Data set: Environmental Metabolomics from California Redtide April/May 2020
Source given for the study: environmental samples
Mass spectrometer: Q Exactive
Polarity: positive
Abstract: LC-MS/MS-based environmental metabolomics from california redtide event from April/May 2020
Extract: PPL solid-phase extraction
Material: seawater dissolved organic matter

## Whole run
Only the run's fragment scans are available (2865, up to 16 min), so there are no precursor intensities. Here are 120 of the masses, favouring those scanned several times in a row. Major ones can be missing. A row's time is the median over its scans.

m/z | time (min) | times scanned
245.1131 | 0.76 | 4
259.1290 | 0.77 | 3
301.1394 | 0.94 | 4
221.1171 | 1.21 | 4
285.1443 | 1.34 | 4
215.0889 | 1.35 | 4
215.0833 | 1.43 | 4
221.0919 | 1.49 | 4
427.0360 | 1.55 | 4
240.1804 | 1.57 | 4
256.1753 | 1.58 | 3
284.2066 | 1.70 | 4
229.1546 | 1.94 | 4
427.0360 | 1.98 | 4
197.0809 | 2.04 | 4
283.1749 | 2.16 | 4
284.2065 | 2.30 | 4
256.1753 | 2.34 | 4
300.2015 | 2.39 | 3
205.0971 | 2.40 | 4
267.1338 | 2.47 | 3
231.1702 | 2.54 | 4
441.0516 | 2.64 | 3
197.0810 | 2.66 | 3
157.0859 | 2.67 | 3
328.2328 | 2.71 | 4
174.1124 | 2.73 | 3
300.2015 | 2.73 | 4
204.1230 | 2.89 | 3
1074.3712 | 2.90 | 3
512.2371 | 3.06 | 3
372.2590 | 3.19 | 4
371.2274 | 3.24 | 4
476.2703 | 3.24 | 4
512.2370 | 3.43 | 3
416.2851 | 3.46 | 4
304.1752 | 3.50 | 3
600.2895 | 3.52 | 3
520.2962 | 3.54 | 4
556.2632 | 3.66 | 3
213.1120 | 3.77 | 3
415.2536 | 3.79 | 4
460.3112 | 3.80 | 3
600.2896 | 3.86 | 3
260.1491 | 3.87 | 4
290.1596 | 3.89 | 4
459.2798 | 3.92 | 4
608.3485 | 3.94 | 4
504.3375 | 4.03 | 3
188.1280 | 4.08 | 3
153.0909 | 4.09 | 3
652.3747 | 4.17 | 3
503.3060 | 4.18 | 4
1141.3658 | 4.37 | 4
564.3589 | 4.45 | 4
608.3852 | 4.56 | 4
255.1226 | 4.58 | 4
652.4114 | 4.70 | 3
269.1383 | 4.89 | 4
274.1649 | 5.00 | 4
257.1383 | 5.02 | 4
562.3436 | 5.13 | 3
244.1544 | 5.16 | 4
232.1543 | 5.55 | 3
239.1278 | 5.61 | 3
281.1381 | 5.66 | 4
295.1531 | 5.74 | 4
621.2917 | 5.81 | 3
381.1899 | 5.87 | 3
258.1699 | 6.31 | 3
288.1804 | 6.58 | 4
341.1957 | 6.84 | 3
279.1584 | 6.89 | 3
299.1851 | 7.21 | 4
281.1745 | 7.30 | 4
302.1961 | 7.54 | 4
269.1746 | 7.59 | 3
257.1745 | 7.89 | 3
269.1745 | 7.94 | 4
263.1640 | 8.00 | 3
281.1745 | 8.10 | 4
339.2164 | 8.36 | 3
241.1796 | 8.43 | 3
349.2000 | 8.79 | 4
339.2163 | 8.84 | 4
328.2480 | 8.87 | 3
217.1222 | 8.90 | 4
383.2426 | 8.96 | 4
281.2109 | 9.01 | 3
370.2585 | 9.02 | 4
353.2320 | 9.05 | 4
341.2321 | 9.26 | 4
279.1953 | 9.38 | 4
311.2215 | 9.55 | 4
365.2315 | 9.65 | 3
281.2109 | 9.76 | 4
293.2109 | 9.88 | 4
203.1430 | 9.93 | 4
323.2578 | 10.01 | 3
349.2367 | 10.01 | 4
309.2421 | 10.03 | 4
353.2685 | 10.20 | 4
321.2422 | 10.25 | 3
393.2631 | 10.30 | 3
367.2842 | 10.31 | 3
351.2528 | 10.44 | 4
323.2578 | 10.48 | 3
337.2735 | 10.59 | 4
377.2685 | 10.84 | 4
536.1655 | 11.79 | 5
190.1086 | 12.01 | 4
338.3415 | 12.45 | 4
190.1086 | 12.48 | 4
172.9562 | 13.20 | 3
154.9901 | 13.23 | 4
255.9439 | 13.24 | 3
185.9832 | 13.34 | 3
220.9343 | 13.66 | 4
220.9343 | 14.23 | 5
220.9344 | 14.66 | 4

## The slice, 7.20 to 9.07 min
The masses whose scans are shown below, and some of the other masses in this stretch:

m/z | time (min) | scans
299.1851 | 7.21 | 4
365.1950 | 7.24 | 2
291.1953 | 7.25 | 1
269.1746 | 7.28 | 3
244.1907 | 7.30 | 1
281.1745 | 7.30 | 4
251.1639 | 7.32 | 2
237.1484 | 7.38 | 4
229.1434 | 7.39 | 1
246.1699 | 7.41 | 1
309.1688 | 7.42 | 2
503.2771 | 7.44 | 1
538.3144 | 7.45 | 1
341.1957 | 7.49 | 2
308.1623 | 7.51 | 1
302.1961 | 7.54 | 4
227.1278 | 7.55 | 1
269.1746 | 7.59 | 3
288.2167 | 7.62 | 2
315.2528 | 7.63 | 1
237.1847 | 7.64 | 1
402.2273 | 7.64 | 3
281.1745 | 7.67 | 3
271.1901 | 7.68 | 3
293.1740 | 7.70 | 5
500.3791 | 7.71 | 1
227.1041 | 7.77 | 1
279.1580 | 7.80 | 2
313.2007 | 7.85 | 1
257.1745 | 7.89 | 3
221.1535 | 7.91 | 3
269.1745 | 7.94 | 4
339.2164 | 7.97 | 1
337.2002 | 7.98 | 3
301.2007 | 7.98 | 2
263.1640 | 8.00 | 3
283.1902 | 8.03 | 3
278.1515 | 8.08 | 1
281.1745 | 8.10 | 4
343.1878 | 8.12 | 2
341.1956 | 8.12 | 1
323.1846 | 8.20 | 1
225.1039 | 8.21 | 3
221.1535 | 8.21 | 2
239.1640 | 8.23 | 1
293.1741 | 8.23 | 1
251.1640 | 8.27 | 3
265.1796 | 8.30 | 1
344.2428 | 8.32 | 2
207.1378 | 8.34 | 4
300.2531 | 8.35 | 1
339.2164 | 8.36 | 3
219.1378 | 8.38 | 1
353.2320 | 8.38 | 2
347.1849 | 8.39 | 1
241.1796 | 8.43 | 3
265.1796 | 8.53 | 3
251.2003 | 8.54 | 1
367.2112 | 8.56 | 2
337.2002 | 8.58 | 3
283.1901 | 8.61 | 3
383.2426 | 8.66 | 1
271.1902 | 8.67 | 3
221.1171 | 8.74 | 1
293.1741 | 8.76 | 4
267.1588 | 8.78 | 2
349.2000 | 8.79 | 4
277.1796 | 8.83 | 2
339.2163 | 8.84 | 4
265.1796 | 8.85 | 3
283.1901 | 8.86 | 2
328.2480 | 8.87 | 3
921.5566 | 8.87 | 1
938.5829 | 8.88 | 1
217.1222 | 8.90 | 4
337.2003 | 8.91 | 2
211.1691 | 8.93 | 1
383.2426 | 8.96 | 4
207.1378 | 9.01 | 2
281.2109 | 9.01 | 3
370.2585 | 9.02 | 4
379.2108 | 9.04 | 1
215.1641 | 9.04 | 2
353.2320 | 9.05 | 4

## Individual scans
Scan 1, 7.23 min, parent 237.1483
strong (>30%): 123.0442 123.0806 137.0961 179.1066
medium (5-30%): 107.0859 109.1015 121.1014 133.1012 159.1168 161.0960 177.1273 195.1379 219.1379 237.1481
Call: Likely formula C14H20O3 ([M+H]+, ion C14H21O3+). Estimated probability 0.80.
Peaks: m/z 237.1481 C14H21O3+ precursor; m/z 219.1379 C14H19O2+ (loss of H2O); m/z 195.1379 C12H19O2+ (loss of C2H2O); m/z 179.1066 C11H15O2+ (loss of C3H6O); m/z 177.1273 C12H17O+ (loss of C2H4O2); m/z 161.0960 C11H13O+ (loss of C3H8O2); m/z 159.1168 C12H15+ (loss of C2H6O3); m/z 123.0442 C7H7O2+; m/z 109.1015 C8H13+; m/z 107.0859 C8H11+
Chance of each structure for C14H20O3 [M+H]+: CC(=O)C=C(C)C12OOC(C=C1C)CC2(C)C: 0.17; CC(=O)C=C(C)C12OC1(C)C1OC1CC2(C)C: 0.05; CC(=O)C=CC12OC1(C)C1(CCC2(C)C)CO1: 0.03; none of these: 0.75

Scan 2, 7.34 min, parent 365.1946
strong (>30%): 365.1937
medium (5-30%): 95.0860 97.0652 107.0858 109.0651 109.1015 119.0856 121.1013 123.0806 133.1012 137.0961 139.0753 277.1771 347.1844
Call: Tentative composition C18H30NaO6+. Estimated probability 0.72.
Peaks: m/z 365.1937 C18H30NaO6+ precursor; m/z 347.1844 C18H28NaO5+ (loss of H2O); m/z 139.0753 C8H11O2+; m/z 119.0856 C9H11+; m/z 109.1015 C8H13+; m/z 109.0651 C7H9O+; m/z 107.0858 C8H11+; m/z 97.0652 C6H9O+; m/z 95.0860 C7H11+

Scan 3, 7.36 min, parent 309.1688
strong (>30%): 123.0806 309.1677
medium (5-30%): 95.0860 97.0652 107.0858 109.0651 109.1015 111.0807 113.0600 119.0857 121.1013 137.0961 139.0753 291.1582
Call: Mass differences fit H2O to 291.1582. By mass alone: 119.0857 C9H11+, 113.0600 C6H9O2+, 111.0807 C7H11O+, 109.1015 C8H13+, 109.0651 C7H9O+, 107.0858 C8H11+, 97.0652 C6H9O+, 95.0860 C7H11+. Formula: undetermined. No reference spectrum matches.

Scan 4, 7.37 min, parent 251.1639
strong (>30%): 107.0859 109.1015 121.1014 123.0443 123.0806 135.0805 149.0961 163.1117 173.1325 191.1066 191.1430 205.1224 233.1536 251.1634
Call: Likely formula C15H22O3 ([M+H]+, ion C15H23O3+). Estimated probability 0.80.
Peaks: m/z 251.1634 C15H23O3+ precursor; m/z 233.1536 C15H21O2+ (loss of H2O); m/z 205.1224 C13H17O2+ (loss of C2H6O); m/z 191.1430 C13H19O+ (loss of C2H4O2); m/z 191.1066 C12H15O2+ (loss of C3H8O); m/z 173.1325 C13H17+ (loss of C2H6O3); m/z 163.1117 C11H15O+ (loss of C4H8O2); m/z 123.0443 C7H7O2+; m/z 109.1015 C8H13+; m/z 107.0859 C8H11+

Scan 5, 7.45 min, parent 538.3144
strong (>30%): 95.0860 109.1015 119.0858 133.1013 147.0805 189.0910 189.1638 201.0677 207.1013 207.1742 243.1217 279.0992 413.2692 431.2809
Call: By mass alone: 147.0805 C10H11O+, 119.0858 C9H11+, 109.1015 C8H13+, 95.0860 C7H11+. Formula: undetermined. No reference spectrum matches.

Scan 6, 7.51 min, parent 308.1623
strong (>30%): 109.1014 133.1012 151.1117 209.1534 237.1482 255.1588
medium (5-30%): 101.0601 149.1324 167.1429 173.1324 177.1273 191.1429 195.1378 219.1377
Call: Mass differences fit C2H8NO4P to 167.1429. By mass alone: 109.1014 C8H13+, 101.0601 C5H9O2+. Formula: undetermined. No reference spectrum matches.

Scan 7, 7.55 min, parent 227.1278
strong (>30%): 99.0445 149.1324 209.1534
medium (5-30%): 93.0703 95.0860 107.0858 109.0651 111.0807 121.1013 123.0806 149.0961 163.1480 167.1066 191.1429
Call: Likely formula C12H18O4 ([M+H]+, ion C12H19O4+). Estimated probability 0.80.
Peaks: m/z 167.1066 C10H15O2+ (loss of C2H4O2); m/z 149.1324 C11H17+ (loss of CH2O4); m/z 111.0807 C7H11O+; m/z 109.0651 C7H9O+; m/z 107.0858 C8H11+; m/z 99.0445 C5H7O2+; m/z 95.0860 C7H11+; m/z 93.0703 C7H9+

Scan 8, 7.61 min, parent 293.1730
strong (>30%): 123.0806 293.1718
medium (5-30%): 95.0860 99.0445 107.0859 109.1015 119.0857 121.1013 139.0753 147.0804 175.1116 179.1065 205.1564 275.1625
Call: Tentative composition C15H26NaO4+. This scan alone may not settle the call. Estimated probability 0.73.
Peaks: m/z 293.1718 C15H26NaO4+ precursor; m/z 275.1625 C15H24NaO3+ (loss of H2O); m/z 205.1564 C12H22NaO+ (loss of C3H4O3); m/z 179.1065 C11H15O2+; m/z 175.1116 C12H15O+; m/z 147.0804 C10H11O+; m/z 139.0753 C8H11O2+; m/z 119.0857 C9H11+; m/z 109.1015 C8H13+; m/z 107.0859 C8H11+; m/z 99.0445 C5H7O2+; m/z 95.0860 C7H11+

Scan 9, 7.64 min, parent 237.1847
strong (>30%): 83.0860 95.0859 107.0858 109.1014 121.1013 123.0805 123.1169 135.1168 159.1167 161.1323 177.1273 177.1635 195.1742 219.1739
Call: Likely formula C15H24O2 ([M+H]+, ion C15H25O2+). Estimated probability 0.78.
Peaks: m/z 195.1742 C13H23O+ (loss of C2H2O); m/z 177.1635 C13H21+ (loss of C2H4O2); m/z 177.1273 C12H17O+ (loss of C3H8O); m/z 161.1323 C12H17+ (loss of C3H8O2); m/z 159.1167 C12H15+; m/z 109.1014 C8H13+; m/z 107.0858 C8H11+; m/z 95.0859 C7H11+; m/z 83.0860 C6H11+

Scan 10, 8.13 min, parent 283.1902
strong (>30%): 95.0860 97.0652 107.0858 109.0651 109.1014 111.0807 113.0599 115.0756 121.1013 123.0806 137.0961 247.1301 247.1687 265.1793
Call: Likely formula C16H26O4 ([M+H]+, ion C16H27O4+). Estimated probability 0.82.
Peaks: m/z 115.0756 C6H11O2+; m/z 113.0599 C6H9O2+; m/z 111.0807 C7H11O+; m/z 109.1014 C8H13+; m/z 109.0651 C7H9O+; m/z 107.0858 C8H11+; m/z 97.0652 C6H9O+; m/z 95.0860 C7H11+

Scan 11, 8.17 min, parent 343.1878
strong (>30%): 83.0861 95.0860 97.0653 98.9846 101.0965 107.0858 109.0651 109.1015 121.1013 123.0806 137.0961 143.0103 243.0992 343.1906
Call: Tentative composition C14H32O7P+. This scan alone may not settle the call. Estimated probability 0.72.
Peaks: m/z 343.1906 C14H32O7P+ precursor; m/z 243.0992 C8H20O6P+; m/z 143.0103 C2H8O5P+; m/z 109.1015 C8H13+; m/z 109.0651 C7H9O+; m/z 107.0858 C8H11+; m/z 101.0965 C6H13O+; m/z 98.9846 H4O4P+; m/z 97.0653 C6H9O+; m/z 95.0860 C7H11+; m/z 83.0861 C6H11+
Chance of each structure for C14H31O7P [M+H]+: bis(2-butoxyethyl) 2-hydroxyethyl phosphate, CCCCOCCOP(=O)(OCCO)OCCOCCCC: 0.28; none of these: 0.72

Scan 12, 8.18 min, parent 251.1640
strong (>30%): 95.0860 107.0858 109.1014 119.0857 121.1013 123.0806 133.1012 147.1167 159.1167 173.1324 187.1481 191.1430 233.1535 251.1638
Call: Likely formula C15H22O3 ([M+H]+, ion C15H23O3+). Estimated probability 0.80.
Peaks: m/z 251.1638 C15H23O3+ precursor; m/z 233.1535 C15H21O2+ (loss of H2O); m/z 191.1430 C13H19O+ (loss of C2H4O2); m/z 187.1481 C14H19+ (loss of CH2O2 + H2O); m/z 173.1324 C13H17+ (loss of C2H6O3); m/z 159.1167 C12H15+ (loss of C3H8O3); m/z 119.0857 C9H11+; m/z 109.1014 C8H13+; m/z 107.0858 C8H11+; m/z 95.0860 C7H11+

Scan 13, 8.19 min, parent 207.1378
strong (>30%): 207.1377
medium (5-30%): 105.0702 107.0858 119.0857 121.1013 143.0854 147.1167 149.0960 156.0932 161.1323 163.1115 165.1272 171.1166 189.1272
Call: Likely formula C13H18O2 ([M+H]+, ion C13H19O2+). Estimated probability 0.75.
Peaks: m/z 207.1377 C13H19O2+ precursor; m/z 189.1272 C13H17O+ (loss of H2O); m/z 171.1166 C13H15+ (loss of 2 H2O); m/z 165.1272 C11H17O+ (loss of C2H2O); m/z 163.1115 C11H15O+ (loss of C2H4O); m/z 161.1323 C12H17+ (loss of CH2O2); m/z 156.0932 C12H12+•; m/z 143.0854 C11H11+; m/z 119.0857 C9H11+ (loss of C4H8O2); m/z 107.0858 C8H11+; m/z 105.0702 C8H9+

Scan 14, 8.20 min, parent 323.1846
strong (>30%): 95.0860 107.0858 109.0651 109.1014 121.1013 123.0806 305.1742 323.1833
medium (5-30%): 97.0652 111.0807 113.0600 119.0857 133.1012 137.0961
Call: Mass differences fit H2O to 305.1742. Tentative formulas, best first: C18H27O5+ 0.89. If right, neutral C18H26O5, [M+H]+. If C18H27O5+: fragments: 119.0857 C9H11+, 113.0600 C6H9O2+, 111.0807 C7H11O+, 109.1014 C8H13+, 109.0651 C7H9O+, 107.0858 C8H11+, 97.0652 C6H9O+, 95.0860 C7H11+. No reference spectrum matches.

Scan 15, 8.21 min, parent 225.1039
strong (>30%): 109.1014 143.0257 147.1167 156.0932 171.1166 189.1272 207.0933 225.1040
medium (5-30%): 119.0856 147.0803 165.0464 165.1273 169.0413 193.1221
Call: Likely formula C13H17ClO ([M+H]+, ion C13H18ClO+). Estimated probability 0.79.
Peaks: m/z 225.1040 C13H18ClO+ precursor; m/z 207.0933 C13H16Cl+ (loss of H2O); m/z 189.1272 C13H17O+ (loss of HCl); m/z 171.1166 C13H15+; m/z 169.0413 C9H10ClO+ (loss of C4H8); m/z 165.1273 C11H17O+ (loss of C2HCl); m/z 165.0464 C10H10Cl+ (loss of C3H8O); m/z 147.0803 C10H11O+ (loss of C3H7Cl); m/z 143.0257 C7H8ClO+ (loss of C6H10); m/z 119.0856 C9H11+; m/z 109.1014 C8H13+

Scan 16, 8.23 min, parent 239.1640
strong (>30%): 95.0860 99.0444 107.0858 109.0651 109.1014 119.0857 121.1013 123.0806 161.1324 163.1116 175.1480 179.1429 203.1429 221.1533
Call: Likely formula C14H22O3 ([M+H]+, ion C14H23O3+). Estimated probability 0.81.
Peaks: m/z 221.1533 C14H21O2+ (loss of H2O); m/z 203.1429 C14H19O+ (loss of 2 H2O); m/z 179.1429 C12H19O+ (loss of C2H4O2); m/z 175.1480 C13H19+ (loss of CH2O2 + H2O); m/z 163.1116 C11H15O+ (loss of C3H8O2); m/z 161.1324 C12H17+ (loss of C2H6O3); m/z 119.0857 C9H11+; m/z 109.1014 C8H13+; m/z 109.0651 C7H9O+; m/z 107.0858 C8H11+; m/z 99.0444 C5H7O2+; m/z 95.0860 C7H11+

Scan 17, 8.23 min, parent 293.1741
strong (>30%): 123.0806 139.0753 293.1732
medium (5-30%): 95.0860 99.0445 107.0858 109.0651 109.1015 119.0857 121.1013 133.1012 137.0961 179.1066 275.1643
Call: Mass differences fit H2O to 275.1643. By mass alone: 119.0857 C9H11+, 109.1015 C8H13+, 109.0651 C7H9O+, 107.0858 C8H11+, 99.0445 C5H7O2+, 95.0860 C7H11+. Formula: undetermined. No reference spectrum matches.

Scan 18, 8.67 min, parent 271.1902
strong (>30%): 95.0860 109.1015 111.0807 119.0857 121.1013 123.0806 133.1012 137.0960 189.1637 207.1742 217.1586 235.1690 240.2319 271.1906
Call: Likely formula C15H26O4 ([M+H]+, ion C15H27O4+). Estimated probability 0.88.
Peaks: m/z 271.1906 C15H27O4+ precursor; m/z 235.1690 C15H23O2+ (loss of 2 H2O); m/z 217.1586 C15H21O+ (loss of 3 H2O); m/z 207.1742 C14H23O+ (loss of CH2O2 + H2O); m/z 189.1637 C14H21+; m/z 119.0857 C9H11+; m/z 111.0807 C7H11O+; m/z 109.1015 C8H13+; m/z 95.0860 C7H11+

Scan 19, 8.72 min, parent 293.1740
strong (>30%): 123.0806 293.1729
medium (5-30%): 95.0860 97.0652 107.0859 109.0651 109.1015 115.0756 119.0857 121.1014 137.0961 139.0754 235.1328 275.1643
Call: Mass differences fit H2O to 275.1643. Tentative formulas, best first: C17H25O4+ 0.88; C12H26ClN4O2+ 0.09. If right, neutral C17H24O4, [M+H]+. If C17H25O4+: fragment formulas: 275.1643 C17H23O3+, 235.1328 C14H19O3+, 139.0754 C8H11O2+, 119.0857 C9H11+, 115.0756 C6H11O2+, 109.1015 C8H13+, 109.0651 C7H9O+, 107.0859 C8H11+, 97.0652 C6H9O+, 95.0860 C7H11+. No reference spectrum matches. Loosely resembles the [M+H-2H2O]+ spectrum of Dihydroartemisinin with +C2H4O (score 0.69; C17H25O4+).

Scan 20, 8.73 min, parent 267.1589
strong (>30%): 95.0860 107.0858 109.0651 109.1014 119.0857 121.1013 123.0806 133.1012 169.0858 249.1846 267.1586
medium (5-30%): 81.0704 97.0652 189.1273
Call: The ion is C15H23O4+. Estimated probability 1.00.
Peaks: m/z 267.1586 C15H23O4+ precursor; m/z 189.1273 C13H17O+ (loss of C2H6O3); m/z 169.0858 C9H13O3+ (loss of C6H10O); m/z 119.0857 C9H11+; m/z 109.1014 C8H13+; m/z 109.0651 C7H9O+; m/z 107.0858 C8H11+; m/z 97.0652 C6H9O+; m/z 95.0860 C7H11+; m/z 81.0704 C6H9+
Chance of each structure: Dihydroartemisinin, CC1CCC2C(C)C(O)OC3OC4(C)CCC1C32OO4 as [M+H-H2O]+: 0.27; CC1=COC2OC3(C)CCC4C(C)CCC1C24OO3 as [M+H]+: 0.06; CC1=CC2OC3C(O)C(O)C(C)(C2(C)CC1)C31CO1 as [M+H]+: 0.06; Xanthoxic acid, CC(C=CC12OC1(C)CC(O)CC2(C)C)=CC(=O)O as [M+H]+: 0.05; Deoxyartemisinin, CC1CCC2C(C)C(=O)OC3OC4(C)CCC1C32O4 as [M+H]+: 0.04; none of these: 0.52

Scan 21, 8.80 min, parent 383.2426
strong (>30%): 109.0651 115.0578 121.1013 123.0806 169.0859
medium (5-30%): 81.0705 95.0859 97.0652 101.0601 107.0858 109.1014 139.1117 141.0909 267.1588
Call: Likely formula C21H34O6 ([M+H]+, ion C21H35O6+). Estimated probability 0.85.
Peaks: m/z 169.0859 C9H13O3+; m/z 141.0909 C8H13O2+; m/z 139.1117 C9H15O+; m/z 109.1014 C8H13+; m/z 109.0651 C7H9O+; m/z 107.0858 C8H11+; m/z 101.0601 C5H9O2+; m/z 97.0652 C6H9O+; m/z 95.0859 C7H11+; m/z 81.0705 C6H9+

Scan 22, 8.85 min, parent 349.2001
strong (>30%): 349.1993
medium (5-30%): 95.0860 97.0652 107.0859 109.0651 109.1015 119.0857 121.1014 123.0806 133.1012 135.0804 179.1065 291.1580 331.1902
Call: Mass differences fit H2O to 331.1902. Tentative formulas, best first: C20H29O5+ 0.85. If C20H29O5+: fragments: 179.1065 C11H15O2+, 119.0857 C9H11+, 109.1015 C8H13+, 109.0651 C7H9O+, 107.0859 C8H11+, 97.0652 C6H9O+, 95.0860 C7H11+. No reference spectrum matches. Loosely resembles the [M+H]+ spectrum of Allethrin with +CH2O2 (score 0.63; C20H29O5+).

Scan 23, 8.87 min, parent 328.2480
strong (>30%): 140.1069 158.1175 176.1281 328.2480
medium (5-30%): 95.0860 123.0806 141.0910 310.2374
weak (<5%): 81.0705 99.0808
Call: [M+H]+ of C18H33NO4; probably CC(C)CC1NC(=O)CCCCCCCC(C)OC(=O)CC1O or a near isomer. Estimated probability 0.76.
Peaks: m/z 328.2480 C18H34NO4+ precursor; m/z 176.1281 C8H18NO3+; m/z 158.1175 C8H16NO2+; m/z 141.0910 C8H13O2+; m/z 140.1069 C8H14NO+; m/z 99.0808 C6H11O+; m/z 95.0860 C7H11+; m/z 81.0705 C6H9+
Chance of each structure for C18H33NO4 [M+H]+: CC(C)CC1NC(=O)CCCCCCCC(C)OC(=O)CC1O: 0.32; none of these: 0.68

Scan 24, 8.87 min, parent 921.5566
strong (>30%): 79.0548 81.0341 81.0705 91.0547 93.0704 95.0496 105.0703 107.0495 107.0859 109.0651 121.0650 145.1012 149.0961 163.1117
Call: Tentative composition C50H81O15+. Estimated probability 0.55.
Peaks: m/z 163.1117 C11H15O+; m/z 145.1012 C11H13+; m/z 121.0650 C8H9O+; m/z 109.0651 C7H9O+; m/z 107.0859 C8H11+; m/z 107.0495 C7H7O+; m/z 105.0703 C8H9+; m/z 95.0496 C6H7O+; m/z 93.0704 C7H9+; m/z 91.0547 C7H7+; m/z 81.0705 C6H9+; m/z 81.0341 C5H5O+; m/z 79.0548 C6H7+

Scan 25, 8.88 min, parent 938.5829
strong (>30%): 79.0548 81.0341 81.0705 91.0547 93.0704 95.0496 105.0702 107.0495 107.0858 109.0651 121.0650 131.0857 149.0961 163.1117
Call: Likely formula C50H80O15 ([M+NH4]+, ion C50H84NO15+). Estimated probability 0.82.
Peaks: m/z 163.1117 C11H15O+; m/z 131.0857 C10H11+; m/z 121.0650 C8H9O+; m/z 109.0651 C7H9O+; m/z 107.0858 C8H11+; m/z 107.0495 C7H7O+; m/z 105.0702 C8H9+; m/z 95.0496 C6H7O+; m/z 93.0704 C7H9+; m/z 91.0547 C7H7+; m/z 81.0705 C6H9+; m/z 81.0341 C5H5O+; m/z 79.0548 C6H7+

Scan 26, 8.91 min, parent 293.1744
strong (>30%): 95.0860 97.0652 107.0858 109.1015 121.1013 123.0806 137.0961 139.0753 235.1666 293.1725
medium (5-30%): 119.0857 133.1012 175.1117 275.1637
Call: Mass differences fit H2O to 275.1637. By mass alone: 119.0857 C9H11+, 109.1015 C8H13+, 107.0858 C8H11+, 97.0652 C6H9O+, 95.0860 C7H11+. Formula: undetermined. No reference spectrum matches.

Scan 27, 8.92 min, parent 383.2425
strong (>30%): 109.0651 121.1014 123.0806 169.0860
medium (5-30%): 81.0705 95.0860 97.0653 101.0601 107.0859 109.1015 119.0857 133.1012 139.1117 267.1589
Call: Likely formula C21H34O6 ([M+H]+, ion C21H35O6+). Estimated probability 0.85.
Peaks: m/z 169.0860 C9H13O3+; m/z 139.1117 C9H15O+; m/z 119.0857 C9H11+; m/z 109.1015 C8H13+; m/z 109.0651 C7H9O+; m/z 107.0859 C8H11+; m/z 101.0601 C5H9O2+; m/z 97.0653 C6H9O+; m/z 95.0860 C7H11+; m/z 81.0705 C6H9+

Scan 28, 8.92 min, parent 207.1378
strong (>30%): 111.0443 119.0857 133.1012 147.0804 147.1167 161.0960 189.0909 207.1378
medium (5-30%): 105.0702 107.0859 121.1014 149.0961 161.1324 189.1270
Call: The ion is C13H19O2+. Estimated probability 0.99.
Peaks: m/z 207.1378 C13H19O2+ precursor; m/z 189.1270 C13H17O+ (loss of H2O); m/z 161.1324 C12H17+ (loss of CH2O2); m/z 161.0960 C11H13O+ (loss of C2H6O); m/z 147.0804 C10H11O+ (loss of C3H8O); m/z 119.0857 C9H11+ (loss of C4H8O2); m/z 111.0443 C6H7O2+ (loss of C7H12); m/z 107.0859 C8H11+; m/z 105.0702 C8H9+

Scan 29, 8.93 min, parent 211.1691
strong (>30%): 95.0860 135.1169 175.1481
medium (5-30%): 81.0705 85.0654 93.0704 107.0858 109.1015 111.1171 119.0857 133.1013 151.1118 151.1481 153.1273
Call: Likely formula C13H22O2 ([M+H]+, ion C13H23O2+). Estimated probability 0.80.
Peaks: m/z 175.1481 C13H19+ (loss of 2 H2O); m/z 153.1273 C10H17O+ (loss of C3H6O); m/z 151.1481 C11H19+ (loss of C2H4O2); m/z 151.1118 C10H15O+ (loss of C3H8O); m/z 111.1171 C8H15+; m/z 109.1015 C8H13+; m/z 107.0858 C8H11+; m/z 95.0860 C7H11+; m/z 93.0704 C7H9+; m/z 85.0654 C5H9O+; m/z 81.0705 C6H9+

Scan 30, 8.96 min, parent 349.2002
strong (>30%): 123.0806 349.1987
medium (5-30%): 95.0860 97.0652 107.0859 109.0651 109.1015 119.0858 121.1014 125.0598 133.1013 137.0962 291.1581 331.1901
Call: Mass differences fit H2O to 331.1901. By mass alone: 125.0598 C7H9O2+, 119.0858 C9H11+, 109.1015 C8H13+, 109.0651 C7H9O+, 107.0859 C8H11+, 97.0652 C6H9O+, 95.0860 C7H11+. Formula: undetermined. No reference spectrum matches. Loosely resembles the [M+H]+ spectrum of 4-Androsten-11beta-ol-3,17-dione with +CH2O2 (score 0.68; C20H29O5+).

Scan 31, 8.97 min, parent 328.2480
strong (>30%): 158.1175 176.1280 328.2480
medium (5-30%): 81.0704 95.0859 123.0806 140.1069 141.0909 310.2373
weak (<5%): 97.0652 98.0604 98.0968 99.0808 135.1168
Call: [M+H]+ of C18H33NO4; probably CC(C)CC1NC(=O)CCCCCCCC(C)OC(=O)CC1O or a near isomer. Estimated probability 0.76.
Peaks: m/z 328.2480 C18H34NO4+ precursor; m/z 176.1280 C8H18NO3+; m/z 158.1175 C8H16NO2+; m/z 141.0909 C8H13O2+; m/z 140.1069 C8H14NO+; m/z 99.0808 C6H11O+; m/z 95.0859 C7H11+; m/z 81.0704 C6H9+
Chance of each structure for C18H33NO4 [M+H]+: CC(C)CC1NC(=O)CCCCCCCC(C)OC(=O)CC1O: 0.31; none of these: 0.69

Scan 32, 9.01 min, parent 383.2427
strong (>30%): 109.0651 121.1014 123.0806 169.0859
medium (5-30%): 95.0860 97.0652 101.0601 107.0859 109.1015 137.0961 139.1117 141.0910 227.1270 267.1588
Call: Likely formula C21H34O6 ([M+H]+, ion C21H35O6+). Estimated probability 0.85.
Peaks: m/z 169.0859 C9H13O3+; m/z 141.0910 C8H13O2+; m/z 139.1117 C9H15O+; m/z 109.1015 C8H13+; m/z 109.0651 C7H9O+; m/z 107.0859 C8H11+; m/z 101.0601 C5H9O2+; m/z 97.0652 C6H9O+; m/z 95.0860 C7H11+

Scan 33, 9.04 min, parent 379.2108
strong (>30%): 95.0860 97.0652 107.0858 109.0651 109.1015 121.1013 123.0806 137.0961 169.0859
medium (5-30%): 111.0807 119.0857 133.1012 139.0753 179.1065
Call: Tentative composition C21H31O6+. This scan alone may not settle the call. Estimated probability 0.82.
Peaks: m/z 179.1065 C11H15O2+; m/z 169.0859 C9H13O3+; m/z 139.0753 C8H11O2+; m/z 119.0857 C9H11+; m/z 111.0807 C7H11O+; m/z 109.1015 C8H13+; m/z 109.0651 C7H9O+; m/z 107.0858 C8H11+; m/z 97.0652 C6H9O+; m/z 95.0860 C7H11+

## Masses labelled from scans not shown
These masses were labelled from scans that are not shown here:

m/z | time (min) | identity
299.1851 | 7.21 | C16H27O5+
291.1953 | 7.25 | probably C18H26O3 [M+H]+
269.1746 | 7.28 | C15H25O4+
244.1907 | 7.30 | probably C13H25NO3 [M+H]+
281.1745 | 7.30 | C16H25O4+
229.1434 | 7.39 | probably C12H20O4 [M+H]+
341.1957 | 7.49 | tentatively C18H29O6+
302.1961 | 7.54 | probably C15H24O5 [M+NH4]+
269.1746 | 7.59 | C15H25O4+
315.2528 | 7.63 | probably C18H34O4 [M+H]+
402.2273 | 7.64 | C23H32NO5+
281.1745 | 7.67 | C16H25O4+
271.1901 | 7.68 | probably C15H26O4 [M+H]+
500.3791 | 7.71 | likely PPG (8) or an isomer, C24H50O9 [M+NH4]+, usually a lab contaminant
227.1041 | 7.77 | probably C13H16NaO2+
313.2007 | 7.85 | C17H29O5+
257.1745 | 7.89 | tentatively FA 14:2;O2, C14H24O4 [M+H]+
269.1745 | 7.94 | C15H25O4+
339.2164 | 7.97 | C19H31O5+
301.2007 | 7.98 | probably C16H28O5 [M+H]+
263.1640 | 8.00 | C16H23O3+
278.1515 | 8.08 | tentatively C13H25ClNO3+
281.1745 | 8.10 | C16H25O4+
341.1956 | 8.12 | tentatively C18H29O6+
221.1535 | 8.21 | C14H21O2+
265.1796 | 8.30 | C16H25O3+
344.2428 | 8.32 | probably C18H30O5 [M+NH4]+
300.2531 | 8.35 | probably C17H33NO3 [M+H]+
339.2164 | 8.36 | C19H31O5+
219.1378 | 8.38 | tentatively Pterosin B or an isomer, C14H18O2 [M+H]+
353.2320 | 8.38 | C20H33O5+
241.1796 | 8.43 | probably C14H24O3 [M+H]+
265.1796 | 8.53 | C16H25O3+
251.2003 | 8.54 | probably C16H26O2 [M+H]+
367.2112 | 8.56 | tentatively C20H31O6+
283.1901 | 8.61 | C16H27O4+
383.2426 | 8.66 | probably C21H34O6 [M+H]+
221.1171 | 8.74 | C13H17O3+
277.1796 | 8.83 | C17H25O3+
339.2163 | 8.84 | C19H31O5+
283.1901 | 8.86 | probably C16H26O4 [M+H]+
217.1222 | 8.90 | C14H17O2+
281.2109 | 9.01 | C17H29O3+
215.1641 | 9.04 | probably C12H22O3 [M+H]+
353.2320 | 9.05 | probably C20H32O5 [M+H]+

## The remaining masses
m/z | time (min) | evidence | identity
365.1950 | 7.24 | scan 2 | tentatively C18H30NaO6+
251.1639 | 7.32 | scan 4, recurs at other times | probably C15H22O3 [M+H]+ (perhaps background, or a peak's tail)
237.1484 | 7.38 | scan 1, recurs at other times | probably C14H20O3 [M+H]+ (perhaps background, or a peak's tail)
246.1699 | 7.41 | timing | probably [M+NH4]+ of the molecule that gives 229.1434 (C12H20O4)
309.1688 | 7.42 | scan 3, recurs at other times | unlabelled (perhaps background, or a peak's tail)
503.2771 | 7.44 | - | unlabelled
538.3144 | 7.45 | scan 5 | unlabelled
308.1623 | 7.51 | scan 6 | unlabelled
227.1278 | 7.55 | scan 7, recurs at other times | probably C12H18O4 [M+H]+ (perhaps background, or a peak's tail)
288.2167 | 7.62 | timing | probably [M+NH4]+ of the molecule that gives 271.1901 (C15H26O4)
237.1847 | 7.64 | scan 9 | probably C15H24O2 [M+H]+
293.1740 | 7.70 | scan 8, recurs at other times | tentatively C15H26NaO4+ (perhaps background, or a peak's tail)
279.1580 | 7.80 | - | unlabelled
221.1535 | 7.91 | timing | probably [M+H-2H2O]+ of the molecule that gives 257.1745 (tentatively FA 14:2;O2)
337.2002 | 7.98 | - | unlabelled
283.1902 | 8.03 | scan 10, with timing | probably [M+H-H2O]+ of the molecule that gives 301.2007 (C16H28O5)
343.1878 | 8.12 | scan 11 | tentatively C14H32O7P+
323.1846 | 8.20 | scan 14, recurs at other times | unlabelled (perhaps background, or a peak's tail)
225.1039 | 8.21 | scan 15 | probably C13H17ClO [M+H]+
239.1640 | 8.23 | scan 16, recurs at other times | probably C14H22O3 [M+H]+ (perhaps background, or a peak's tail)
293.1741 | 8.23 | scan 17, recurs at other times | unlabelled (perhaps background, or a peak's tail)
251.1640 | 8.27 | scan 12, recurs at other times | probably C15H22O3 [M+H]+ (perhaps background, or a peak's tail)
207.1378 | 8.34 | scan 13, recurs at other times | probably C13H18O2 [M+H]+ (perhaps background, or a peak's tail)
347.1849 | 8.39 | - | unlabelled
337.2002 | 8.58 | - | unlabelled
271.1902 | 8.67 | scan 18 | probably C15H26O4 [M+H]+
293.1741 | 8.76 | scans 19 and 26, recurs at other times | unlabelled (perhaps background, or a peak's tail)
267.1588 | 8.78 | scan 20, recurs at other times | C15H23O4+ (perhaps background, or a peak's tail)
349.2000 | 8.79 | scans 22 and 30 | unlabelled
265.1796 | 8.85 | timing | probably [M+H-H2O]+ of the molecule that gives 283.1901 (C16H26O4)
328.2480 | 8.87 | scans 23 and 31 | likely CC(C)CC1NC(=O)CCCCCCCC(C)OC(=O)CC1O or an isomer, C18H33NO4 [M+H]+
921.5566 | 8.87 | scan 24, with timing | probably [M+H]+ of the molecule that gives 938.5829 (C50H80O15)
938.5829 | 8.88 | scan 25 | probably C50H80O15 [M+NH4]+
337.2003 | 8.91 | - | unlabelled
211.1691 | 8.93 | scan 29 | probably C13H22O2 [M+H]+
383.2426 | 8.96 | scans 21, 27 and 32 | probably C21H34O6 [M+H]+
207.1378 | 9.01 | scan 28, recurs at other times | C13H19O2+ (perhaps background, or a peak's tail)
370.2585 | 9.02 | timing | probably [M+NH4]+ of the molecule that gives 353.2320 (C20H32O5)
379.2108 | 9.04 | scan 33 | tentatively C21H31O6+

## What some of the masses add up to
- At 7.39 min, 2 masses probably come from one molecule, C12H20O4: 229.1434 [M+H]+ and 246.1699 [M+NH4]+.
- At 7.68 min, 2 masses probably come from one molecule, C15H26O4: 271.1901 [M+H]+ and 288.2167 [M+NH4]+.
- At 7.89 min, 2 masses probably come from one molecule, tentatively FA 14:2;O2 (C14H24O4): 257.1745 [M+H]+ and 221.1535 [M+H-2H2O]+.
- At 7.98 min, 2 masses probably come from one molecule, C16H28O5: 301.2007 [M+H]+ and 283.1902 [M+H-H2O]+.
- At 8.86 min, 2 masses probably come from one molecule, C16H26O4: 283.1901 [M+H]+ and 265.1796 [M+H-H2O]+.
- At 8.88 min, 2 masses probably come from one molecule, C50H80O15: 938.5829 [M+NH4]+ and 921.5566 [M+H]+.
- At 9.05 min, 2 masses probably come from one molecule, C20H32O5: 353.2320 [M+H]+ and 370.2585 [M+NH4]+.